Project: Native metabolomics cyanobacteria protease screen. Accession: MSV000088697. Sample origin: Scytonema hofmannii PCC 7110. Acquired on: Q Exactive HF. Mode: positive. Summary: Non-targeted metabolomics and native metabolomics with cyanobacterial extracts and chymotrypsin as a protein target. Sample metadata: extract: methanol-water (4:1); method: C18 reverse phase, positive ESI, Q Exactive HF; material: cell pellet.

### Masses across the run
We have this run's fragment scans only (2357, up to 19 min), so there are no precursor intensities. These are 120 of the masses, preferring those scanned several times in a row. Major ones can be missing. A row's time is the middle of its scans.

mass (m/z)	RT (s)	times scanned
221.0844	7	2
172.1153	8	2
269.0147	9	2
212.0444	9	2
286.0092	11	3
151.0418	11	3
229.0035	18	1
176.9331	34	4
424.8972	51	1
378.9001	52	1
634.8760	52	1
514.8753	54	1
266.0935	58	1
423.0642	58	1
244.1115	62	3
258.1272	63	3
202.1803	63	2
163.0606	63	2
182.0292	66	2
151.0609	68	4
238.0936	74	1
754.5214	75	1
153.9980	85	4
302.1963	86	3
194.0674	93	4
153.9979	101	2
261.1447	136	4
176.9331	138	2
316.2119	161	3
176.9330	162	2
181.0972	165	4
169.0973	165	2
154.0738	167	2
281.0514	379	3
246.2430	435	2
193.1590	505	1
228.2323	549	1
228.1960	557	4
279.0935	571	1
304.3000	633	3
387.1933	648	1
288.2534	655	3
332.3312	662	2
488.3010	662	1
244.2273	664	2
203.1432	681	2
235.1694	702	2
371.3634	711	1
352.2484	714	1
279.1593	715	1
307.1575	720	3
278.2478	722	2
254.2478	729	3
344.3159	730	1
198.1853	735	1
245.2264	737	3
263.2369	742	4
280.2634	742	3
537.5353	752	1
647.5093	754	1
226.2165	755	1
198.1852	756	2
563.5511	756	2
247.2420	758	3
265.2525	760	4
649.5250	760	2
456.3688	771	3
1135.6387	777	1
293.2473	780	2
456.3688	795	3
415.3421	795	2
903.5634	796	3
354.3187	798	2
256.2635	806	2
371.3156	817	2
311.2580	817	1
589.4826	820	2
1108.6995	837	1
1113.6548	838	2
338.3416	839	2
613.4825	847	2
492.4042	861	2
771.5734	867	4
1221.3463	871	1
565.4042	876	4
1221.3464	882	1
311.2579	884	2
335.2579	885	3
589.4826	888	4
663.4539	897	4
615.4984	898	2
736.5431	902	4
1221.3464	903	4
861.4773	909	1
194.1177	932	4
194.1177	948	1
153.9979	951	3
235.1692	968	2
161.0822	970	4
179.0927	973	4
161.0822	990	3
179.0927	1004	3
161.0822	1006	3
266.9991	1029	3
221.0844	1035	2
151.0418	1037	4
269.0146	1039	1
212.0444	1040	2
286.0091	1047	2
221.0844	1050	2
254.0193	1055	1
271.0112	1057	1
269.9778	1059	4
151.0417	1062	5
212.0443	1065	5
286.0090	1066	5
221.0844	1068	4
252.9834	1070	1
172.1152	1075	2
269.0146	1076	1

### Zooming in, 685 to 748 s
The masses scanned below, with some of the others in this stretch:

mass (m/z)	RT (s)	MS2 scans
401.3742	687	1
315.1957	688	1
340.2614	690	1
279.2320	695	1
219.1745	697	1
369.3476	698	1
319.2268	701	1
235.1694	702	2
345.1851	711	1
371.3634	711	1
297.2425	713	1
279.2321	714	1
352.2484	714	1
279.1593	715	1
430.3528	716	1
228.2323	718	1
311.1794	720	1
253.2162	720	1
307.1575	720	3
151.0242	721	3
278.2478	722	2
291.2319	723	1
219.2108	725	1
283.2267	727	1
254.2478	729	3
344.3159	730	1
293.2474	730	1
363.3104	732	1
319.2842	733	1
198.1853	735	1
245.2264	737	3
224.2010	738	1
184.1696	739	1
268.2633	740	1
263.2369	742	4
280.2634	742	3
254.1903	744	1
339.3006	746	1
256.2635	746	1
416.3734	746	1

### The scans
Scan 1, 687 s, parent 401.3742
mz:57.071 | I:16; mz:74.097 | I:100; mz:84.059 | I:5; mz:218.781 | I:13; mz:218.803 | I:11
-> Formula candidates: C23H49N2O3+, score 0.50. If right, neutral C23H48N2O3, [M+H]+. Under C23H49N2O3+: assigned product ions: 74.097 C4H12N+, 57.071 C4H9+.

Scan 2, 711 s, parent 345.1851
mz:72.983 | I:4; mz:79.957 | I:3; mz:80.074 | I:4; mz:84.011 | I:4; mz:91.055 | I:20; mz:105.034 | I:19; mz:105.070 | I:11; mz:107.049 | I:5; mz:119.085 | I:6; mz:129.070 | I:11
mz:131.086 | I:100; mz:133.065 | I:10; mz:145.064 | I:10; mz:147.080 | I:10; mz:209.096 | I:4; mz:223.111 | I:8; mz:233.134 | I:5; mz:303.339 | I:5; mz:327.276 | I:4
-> Tentative composition C24H25O2+.
Fragment ions: 233.134: C18H17+; 223.111: C16H15O+; 209.096: C15H13O+; 147.080: C10H11O+; 145.064: C10H9O+; 133.065: C9H9O+; 131.086: C10H11+; 129.070: C10H9+; 119.085: C9H11+; 107.049: C7H7O+; 105.070: C8H9+; 105.034: C7H5O+; 91.055: C7H7+

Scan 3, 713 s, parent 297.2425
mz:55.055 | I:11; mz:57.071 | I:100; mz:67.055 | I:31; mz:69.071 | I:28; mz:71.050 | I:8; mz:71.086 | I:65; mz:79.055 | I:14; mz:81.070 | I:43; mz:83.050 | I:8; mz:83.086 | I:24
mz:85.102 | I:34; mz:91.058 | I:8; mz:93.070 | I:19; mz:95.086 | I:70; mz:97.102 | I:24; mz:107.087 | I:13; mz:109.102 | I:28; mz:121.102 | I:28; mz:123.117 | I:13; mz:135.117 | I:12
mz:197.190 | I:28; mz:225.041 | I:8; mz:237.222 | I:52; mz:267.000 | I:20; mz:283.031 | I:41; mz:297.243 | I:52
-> Composition C18H33O3+; not identified further.
Fragment ions: 297.243: C18H33O3+ (precursor); 237.222: C16H29O+; 197.190: C13H25O+; 135.117: C10H15+; 123.117: C9H15+; 121.102: C9H13+; 109.102: C8H13+; 107.087: C8H11+; 97.102: C7H13+; 95.086: C7H11+; 93.070: C7H9+; 85.102: C6H13+; 83.086: C6H11+; 83.050: C5H7O+; 81.070: C6H9+; 79.055: C6H7+; 71.086: C5H11+; 71.050: C4H7O+; 69.071: C5H9+; 67.055: C5H7+; 57.071: C4H9+; 55.055: C4H7+

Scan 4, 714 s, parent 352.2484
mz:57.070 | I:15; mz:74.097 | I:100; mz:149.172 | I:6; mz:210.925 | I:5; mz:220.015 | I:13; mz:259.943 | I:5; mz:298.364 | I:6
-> Composition C20H34NO4+; not identified further.
Fragment ions: 74.097: C4H12N+; 57.070: C4H9+

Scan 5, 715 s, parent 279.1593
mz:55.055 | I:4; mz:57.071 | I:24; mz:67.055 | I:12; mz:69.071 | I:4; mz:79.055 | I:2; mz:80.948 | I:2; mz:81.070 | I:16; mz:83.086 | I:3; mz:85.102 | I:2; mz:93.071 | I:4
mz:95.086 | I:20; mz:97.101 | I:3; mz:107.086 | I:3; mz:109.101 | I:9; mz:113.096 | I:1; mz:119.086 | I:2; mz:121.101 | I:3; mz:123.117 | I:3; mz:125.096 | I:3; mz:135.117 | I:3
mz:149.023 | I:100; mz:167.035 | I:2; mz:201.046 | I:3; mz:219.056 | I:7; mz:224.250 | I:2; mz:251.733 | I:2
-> Formula C16H22O4, ion [M+H]+. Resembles Dibutyl phthalate (CCCCOC(=O)c1ccccc1C(=O)OCCCC) but not peak for peak; possibly an isomer. Could also be O=C1CCC2(CC1)OOC1(O2)C2CC3CC(C2)CC1C3. (Benzene and substituted derivatives).
Fragment ions: 167.035: C8H7O4+; 149.023: C8H5O3+; 135.117: C10H15+; 123.117: C9H15+; 121.101: C9H13+; 119.086: C9H11+; 109.101: C8H13+; 95.086: C7H11+; 81.070: C6H9+; 79.055: C6H7+; 69.071: C5H9+; 67.055: C5H7+; 57.071: C4H9+; 55.055: C4H7+

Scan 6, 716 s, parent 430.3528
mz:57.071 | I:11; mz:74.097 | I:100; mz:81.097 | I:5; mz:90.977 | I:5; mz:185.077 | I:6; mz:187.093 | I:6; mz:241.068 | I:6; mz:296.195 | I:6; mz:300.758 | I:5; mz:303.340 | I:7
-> Tentative composition C24H48NO5+. Another ion of the same compound would help confirm this.
Fragment ions: 74.097: C4H12N+; 57.071: C4H9+

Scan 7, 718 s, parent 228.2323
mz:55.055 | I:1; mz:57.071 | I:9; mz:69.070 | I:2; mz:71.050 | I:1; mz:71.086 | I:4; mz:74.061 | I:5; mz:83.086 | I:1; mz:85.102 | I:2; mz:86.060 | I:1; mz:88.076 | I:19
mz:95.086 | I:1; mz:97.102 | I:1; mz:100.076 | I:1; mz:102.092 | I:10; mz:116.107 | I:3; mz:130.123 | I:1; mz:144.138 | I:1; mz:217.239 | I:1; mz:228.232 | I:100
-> [M+H]+ of C14H29NO: Tetradecanamide, CCCCCCCCCCCCCC(N)=O, or an isomer much like it.
Fragment ions: 228.232: C14H30NO+ (precursor); 130.123: C7H16NO+; 116.107: C6H14NO+; 102.092: C5H12NO+; 100.076: C5H10NO+; 88.076: C4H10NO+; 85.102: C6H13+; 83.086: C6H11+; 74.061: C3H8NO+; 71.086: C5H11+; 71.050: C4H7O+; 69.070: C5H9+; 57.071: C4H9+; 55.055: C4H7+

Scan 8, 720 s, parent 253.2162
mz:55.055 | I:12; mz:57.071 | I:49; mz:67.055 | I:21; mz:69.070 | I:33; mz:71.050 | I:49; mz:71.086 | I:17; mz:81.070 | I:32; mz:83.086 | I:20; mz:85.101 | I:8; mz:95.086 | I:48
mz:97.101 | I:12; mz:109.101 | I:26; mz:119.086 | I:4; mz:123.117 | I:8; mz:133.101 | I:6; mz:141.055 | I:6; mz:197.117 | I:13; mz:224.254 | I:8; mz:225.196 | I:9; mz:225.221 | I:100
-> Composition C16H29O2+; not identified further. Likely class: Fatty Acyls.
Fragment ions: 225.221: C15H29O+; 133.101: C10H13+; 123.117: C9H15+; 119.086: C9H11+; 109.101: C8H13+; 97.101: C7H13+; 95.086: C7H11+; 85.101: C6H13+; 83.086: C6H11+; 81.070: C6H9+; 71.086: C5H11+; 71.050: C4H7O+; 69.070: C5H9+; 67.055: C5H7+; 57.071: C4H9+; 55.055: C4H7+

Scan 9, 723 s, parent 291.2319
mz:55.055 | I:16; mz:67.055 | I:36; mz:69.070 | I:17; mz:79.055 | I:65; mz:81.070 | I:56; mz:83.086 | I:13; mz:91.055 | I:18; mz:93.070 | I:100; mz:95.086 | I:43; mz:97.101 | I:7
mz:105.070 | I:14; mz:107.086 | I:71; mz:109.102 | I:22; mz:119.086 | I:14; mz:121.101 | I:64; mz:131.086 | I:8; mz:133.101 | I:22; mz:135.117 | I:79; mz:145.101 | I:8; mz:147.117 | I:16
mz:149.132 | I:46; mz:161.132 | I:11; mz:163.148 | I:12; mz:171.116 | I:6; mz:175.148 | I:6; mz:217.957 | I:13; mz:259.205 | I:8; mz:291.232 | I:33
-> Composition C19H31O2+; not identified further.
Fragment ions: 291.232: C19H31O2+ (precursor); 175.148: C13H19+; 163.148: C12H19+; 161.132: C12H17+; 149.132: C11H17+; 147.117: C11H15+; 145.101: C11H13+; 135.117: C10H15+; 133.101: C10H13+; 131.086: C10H11+; 121.101: C9H13+; 119.086: C9H11+; 109.102: C8H13+; 107.086: C8H11+; 105.070: C8H9+; 97.101: C7H13+; 95.086: C7H11+; 93.070: C7H9+; 91.055: C7H7+; 83.086: C6H11+; 81.070: C6H9+; 79.055: C6H7+; 69.070: C5H9+; 67.055: C5H7+; 55.055: C4H7+

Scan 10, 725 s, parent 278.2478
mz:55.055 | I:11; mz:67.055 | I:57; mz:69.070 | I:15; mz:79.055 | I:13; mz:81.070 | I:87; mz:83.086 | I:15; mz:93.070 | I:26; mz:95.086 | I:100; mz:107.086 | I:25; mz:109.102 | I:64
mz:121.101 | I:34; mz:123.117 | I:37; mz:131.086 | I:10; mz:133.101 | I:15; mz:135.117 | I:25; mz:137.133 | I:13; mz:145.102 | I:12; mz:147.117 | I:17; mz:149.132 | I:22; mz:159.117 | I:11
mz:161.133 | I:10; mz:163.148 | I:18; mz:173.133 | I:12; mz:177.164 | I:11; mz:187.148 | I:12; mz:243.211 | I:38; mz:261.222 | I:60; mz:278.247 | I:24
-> Composition C18H32NO+; not identified further.
Fragment ions: 278.247: C18H32NO+ (precursor); 261.222: C18H29O+; 243.211: C18H27+; 177.164: C13H21+; 163.148: C12H19+; 161.133: C12H17+; 149.132: C11H17+; 147.117: C11H15+; 145.102: C11H13+; 137.133: C10H17+; 135.117: C10H15+; 133.101: C10H13+; 131.086: C10H11+; 123.117: C9H15+; 121.101: C9H13+; 109.102: C8H13+; 107.086: C8H11+; 95.086: C7H11+; 93.070: C7H9+; 83.086: C6H11+; 81.070: C6H9+; 79.055: C6H7+; 69.070: C5H9+; 67.055: C5H7+; 55.055: C4H7+

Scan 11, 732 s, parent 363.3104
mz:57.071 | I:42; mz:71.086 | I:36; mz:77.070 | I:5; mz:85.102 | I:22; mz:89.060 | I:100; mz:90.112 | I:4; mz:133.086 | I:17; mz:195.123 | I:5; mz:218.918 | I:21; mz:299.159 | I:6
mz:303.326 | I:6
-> Level 3: C20H42O5 | [M+H]+ | 3,6,9,12-Tetraoxatetracosan-1-ol or isomer | CCCCCCCCCCCCOCCOCCOCCOCCO Branching and double-bond position are not determined by this spectrum.
Fragment ions: 195.123: C8H19O5+; 85.102: C6H13+; 71.086: C5H11+; 57.071: C4H9+

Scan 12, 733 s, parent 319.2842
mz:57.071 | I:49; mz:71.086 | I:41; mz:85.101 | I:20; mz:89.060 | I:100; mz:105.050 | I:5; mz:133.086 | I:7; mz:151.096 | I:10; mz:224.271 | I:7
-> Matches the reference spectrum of Triethylene Glycol Monododecyl Ether. Formula C18H38O4, ion [M+H]+, structure CCCCCCCCCCCCOCCOCCOCCO. The spectrum does not place double bonds or branches.
Fragment ions: 151.096: C6H15O4+; 85.101: C6H13+; 71.086: C5H11+; 57.071: C4H9+

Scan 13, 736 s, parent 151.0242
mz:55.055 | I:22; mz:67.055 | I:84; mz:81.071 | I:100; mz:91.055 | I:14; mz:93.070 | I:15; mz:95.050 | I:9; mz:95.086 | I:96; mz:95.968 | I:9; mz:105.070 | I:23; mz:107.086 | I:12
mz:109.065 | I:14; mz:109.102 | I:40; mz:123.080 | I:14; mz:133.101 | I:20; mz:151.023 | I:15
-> Unknown.

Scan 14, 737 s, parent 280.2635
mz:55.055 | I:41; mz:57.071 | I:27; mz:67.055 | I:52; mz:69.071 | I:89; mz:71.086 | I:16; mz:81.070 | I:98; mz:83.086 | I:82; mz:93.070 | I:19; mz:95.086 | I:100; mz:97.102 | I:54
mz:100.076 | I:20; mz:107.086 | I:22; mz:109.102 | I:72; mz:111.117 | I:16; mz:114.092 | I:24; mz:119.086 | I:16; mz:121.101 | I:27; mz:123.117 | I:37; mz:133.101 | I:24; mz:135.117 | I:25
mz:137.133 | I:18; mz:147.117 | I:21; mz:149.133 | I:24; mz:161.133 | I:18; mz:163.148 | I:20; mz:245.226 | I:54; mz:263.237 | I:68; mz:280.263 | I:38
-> A weak lead: FA 18:2 amide, C18H33NO, [M+H]+.
Fragment ions: 280.263: C18H34NO+ (precursor); 263.237: C18H31O+; 245.226: C18H29+; 163.148: C12H19+; 149.133: C11H17+; 147.117: C11H15+; 137.133: C10H17+; 135.117: C10H15+; 133.101: C10H13+; 123.117: C9H15+; 121.101: C9H13+; 119.086: C9H11+; 114.092: C6H12NO+; 111.117: C8H15+; 109.102: C8H13+; 107.086: C8H11+; 100.076: C5H10NO+; 97.102: C7H13+; 95.086: C7H11+; 93.070: C7H9+; 83.086: C6H11+; 81.070: C6H9+; 71.086: C5H11+; 69.071: C5H9+; 67.055: C5H7+; 57.071: C4H9+; 55.055: C4H7+

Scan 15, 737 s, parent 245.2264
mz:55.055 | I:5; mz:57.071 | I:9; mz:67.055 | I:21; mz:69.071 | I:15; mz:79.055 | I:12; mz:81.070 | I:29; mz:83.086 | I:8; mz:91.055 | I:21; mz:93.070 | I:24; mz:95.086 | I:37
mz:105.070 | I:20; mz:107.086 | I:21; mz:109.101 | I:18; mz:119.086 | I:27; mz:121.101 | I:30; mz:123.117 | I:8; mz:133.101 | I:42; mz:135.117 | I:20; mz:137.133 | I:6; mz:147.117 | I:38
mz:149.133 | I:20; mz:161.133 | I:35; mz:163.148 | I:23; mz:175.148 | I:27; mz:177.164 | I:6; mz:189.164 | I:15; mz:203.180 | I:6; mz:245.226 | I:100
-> Composition C18H29+; not identified further.
Fragment ions: 245.226: C18H29+ (precursor); 203.180: C15H23+; 189.164: C14H21+; 177.164: C13H21+; 175.148: C13H19+; 163.148: C12H19+; 161.133: C12H17+; 149.133: C11H17+; 147.117: C11H15+; 137.133: C10H17+; 135.117: C10H15+; 133.101: C10H13+; 123.117: C9H15+; 121.101: C9H13+; 119.086: C9H11+; 109.101: C8H13+; 107.086: C8H11+; 105.070: C8H9+; 95.086: C7H11+; 93.070: C7H9+; 91.055: C7H7+; 83.086: C6H11+; 81.070: C6H9+; 79.055: C6H7+; 69.071: C5H9+; 67.055: C5H7+; 57.071: C4H9+; 55.055: C4H7+

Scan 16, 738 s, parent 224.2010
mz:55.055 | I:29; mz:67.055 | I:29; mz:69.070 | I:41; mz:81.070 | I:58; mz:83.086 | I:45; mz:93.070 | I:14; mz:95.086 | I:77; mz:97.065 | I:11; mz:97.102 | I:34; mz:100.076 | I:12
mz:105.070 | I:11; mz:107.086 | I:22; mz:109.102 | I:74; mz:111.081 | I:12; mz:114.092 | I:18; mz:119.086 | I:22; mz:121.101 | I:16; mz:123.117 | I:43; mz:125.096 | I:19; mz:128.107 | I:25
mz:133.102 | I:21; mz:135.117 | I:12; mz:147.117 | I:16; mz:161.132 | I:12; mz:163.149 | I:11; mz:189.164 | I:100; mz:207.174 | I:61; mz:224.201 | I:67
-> Composition C14H26NO+; not identified further.
Fragment ions: 224.201: C14H26NO+ (precursor); 207.174: C14H23O+; 189.164: C14H21+; 163.149: C12H19+; 161.132: C12H17+; 147.117: C11H15+; 135.117: C10H15+; 128.107: C7H14NO+; 125.096: C8H13O+; 123.117: C9H15+; 121.101: C9H13+; 119.086: C9H11+; 114.092: C6H12NO+; 111.081: C7H11O+; 109.102: C8H13+; 107.086: C8H11+; 105.070: C8H9+; 100.076: C5H10NO+; 97.102: C7H13+; 97.065: C6H9O+; 95.086: C7H11+; 93.070: C7H9+; 83.086: C6H11+; 81.070: C6H9+; 69.070: C5H9+; 67.055: C5H7+; 55.055: C4H7+

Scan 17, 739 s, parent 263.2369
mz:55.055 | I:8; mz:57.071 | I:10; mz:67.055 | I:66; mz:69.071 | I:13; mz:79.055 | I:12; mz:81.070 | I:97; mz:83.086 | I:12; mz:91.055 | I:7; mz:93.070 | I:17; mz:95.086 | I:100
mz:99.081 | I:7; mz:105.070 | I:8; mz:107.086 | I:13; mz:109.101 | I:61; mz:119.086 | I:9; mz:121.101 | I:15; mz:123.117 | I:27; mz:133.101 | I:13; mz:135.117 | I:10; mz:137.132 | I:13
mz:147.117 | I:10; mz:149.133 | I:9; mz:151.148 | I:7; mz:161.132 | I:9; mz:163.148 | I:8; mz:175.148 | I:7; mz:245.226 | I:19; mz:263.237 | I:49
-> Elutes with scan 14, and the two masses fit one molecule, C18H33NO, as [M+H]+ there and [M+H-NH3]+ here. That would make the ion C18H31O+.
Fragment ions: 263.237: C18H31O+ (precursor); 245.226: C18H29+; 175.148: C13H19+; 163.148: C12H19+; 161.132: C12H17+; 151.148: C11H19+; 149.133: C11H17+; 147.117: C11H15+; 137.132: C10H17+; 135.117: C10H15+; 133.101: C10H13+; 123.117: C9H15+; 121.101: C9H13+; 119.086: C9H11+; 109.101: C8H13+; 107.086: C8H11+; 105.070: C8H9+; 99.081: C6H11O+; 95.086: C7H11+; 93.070: C7H9+; 91.055: C7H7+; 83.086: C6H11+; 81.070: C6H9+; 79.055: C6H7+; 69.071: C5H9+; 67.055: C5H7+; 57.071: C4H9+; 55.055: C4H7+

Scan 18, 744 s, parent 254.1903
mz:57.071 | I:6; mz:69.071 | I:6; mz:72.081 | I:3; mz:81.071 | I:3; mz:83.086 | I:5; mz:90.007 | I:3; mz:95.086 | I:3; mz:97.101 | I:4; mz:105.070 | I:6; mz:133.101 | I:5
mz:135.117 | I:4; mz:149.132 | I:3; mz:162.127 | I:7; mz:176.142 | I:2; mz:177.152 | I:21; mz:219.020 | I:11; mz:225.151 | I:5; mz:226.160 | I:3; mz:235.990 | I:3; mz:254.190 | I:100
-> Tentative composition C18H24N+.
Fragment ions: 254.190: C18H24N+ (precursor); 226.160: C16H20N+; 225.151: C16H19N+•; 177.152: C12H19N+•; 162.127: C11H16N+; 149.132: C11H17+; 135.117: C10H15+; 133.101: C10H13+; 105.070: C8H9+; 97.101: C7H13+; 95.086: C7H11+; 83.086: C6H11+; 81.071: C6H9+; 72.081: C4H10N+; 69.071: C5H9+; 57.071: C4H9+

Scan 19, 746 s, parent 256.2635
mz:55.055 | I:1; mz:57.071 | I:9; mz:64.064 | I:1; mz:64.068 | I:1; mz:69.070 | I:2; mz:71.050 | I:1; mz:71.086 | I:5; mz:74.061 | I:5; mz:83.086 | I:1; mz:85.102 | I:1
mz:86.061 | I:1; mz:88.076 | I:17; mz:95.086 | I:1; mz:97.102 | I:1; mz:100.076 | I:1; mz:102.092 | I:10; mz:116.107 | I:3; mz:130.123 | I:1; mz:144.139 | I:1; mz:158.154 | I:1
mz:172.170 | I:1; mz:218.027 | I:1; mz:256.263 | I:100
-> Palmitamide, C16H33NO, [M+H]+, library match (level 2). SMILES CCCCCCCCCCCCCCCC(N)=O Shorthand FA 16:0 amide. Chain, branch and double-bond positions are not determined.
Fragment ions: 256.263: C16H34NO+ (precursor); 172.170: C10H22NO+; 158.154: C9H20NO+; 144.139: C8H18NO+; 130.123: C7H16NO+; 116.107: C6H14NO+; 102.092: C5H12NO+; 100.076: C5H10NO+; 97.102: C7H13+; 95.086: C7H11+; 88.076: C4H10NO+; 86.061: C4H8NO+; 85.102: C6H13+; 83.086: C6H11+; 74.061: C3H8NO+; 71.086: C5H11+; 71.050: C4H7O+; 69.070: C5H9+; 57.071: C4H9+; 55.055: C4H7+

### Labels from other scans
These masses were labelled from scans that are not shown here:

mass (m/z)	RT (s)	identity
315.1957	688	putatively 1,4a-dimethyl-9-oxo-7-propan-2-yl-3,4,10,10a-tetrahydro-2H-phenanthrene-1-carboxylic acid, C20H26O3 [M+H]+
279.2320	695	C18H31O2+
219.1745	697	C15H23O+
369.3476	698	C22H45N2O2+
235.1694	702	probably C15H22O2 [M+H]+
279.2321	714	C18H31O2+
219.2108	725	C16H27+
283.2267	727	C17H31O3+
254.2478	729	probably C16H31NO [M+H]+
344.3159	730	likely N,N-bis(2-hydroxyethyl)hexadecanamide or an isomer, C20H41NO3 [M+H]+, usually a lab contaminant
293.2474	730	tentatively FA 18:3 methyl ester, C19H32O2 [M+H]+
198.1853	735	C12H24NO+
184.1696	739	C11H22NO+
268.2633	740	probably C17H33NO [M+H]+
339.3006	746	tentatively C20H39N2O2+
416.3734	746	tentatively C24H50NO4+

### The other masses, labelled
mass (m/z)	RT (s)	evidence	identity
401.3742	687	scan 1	unknown
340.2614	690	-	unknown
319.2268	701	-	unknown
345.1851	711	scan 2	tentatively C24H25O2+
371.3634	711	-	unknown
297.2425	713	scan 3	C18H33O3+
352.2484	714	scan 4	C20H34NO4+
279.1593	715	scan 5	tentatively Dibutyl phthalate or an isomer, C16H22O4 [M+H]+, usually a lab contaminant
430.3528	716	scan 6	tentatively C24H48NO5+
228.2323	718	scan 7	Tetradecanamide or an isomer, C14H29NO [M+H]+, usually a lab contaminant
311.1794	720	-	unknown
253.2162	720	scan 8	C16H29O2+
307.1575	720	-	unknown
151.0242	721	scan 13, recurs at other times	unknown (perhaps background, or a peak's tail)
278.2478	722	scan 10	C18H32NO+
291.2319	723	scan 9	C19H31O2+
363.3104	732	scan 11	tentatively 3,6,9,12-Tetraoxatetracosan-1-ol or an isomer, C20H42O5 [M+H]+, usually a lab contaminant
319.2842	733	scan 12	putatively Triethylene Glycol Monododecyl Ether or an isomer, C18H38O4 [M+H]+, usually a lab contaminant
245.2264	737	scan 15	C18H29+
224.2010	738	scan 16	C14H26NO+
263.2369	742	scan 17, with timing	probably [M+H-NH3]+ of the molecule that gives 280.2634 (tentatively FA 18:2 amide)
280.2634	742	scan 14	tentatively FA 18:2 amide, C18H33NO [M+H]+
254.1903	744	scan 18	tentatively C18H24N+
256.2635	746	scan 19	putatively Palmitamide or an isomer, C16H33NO [M+H]+, usually a lab contaminant

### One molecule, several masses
- At 742 s, 2 masses probably come from one molecule, tentatively FA 18:2 amide (C18H33NO): 280.2634 [M+H]+ and 263.2369 [M+H-NH3]+.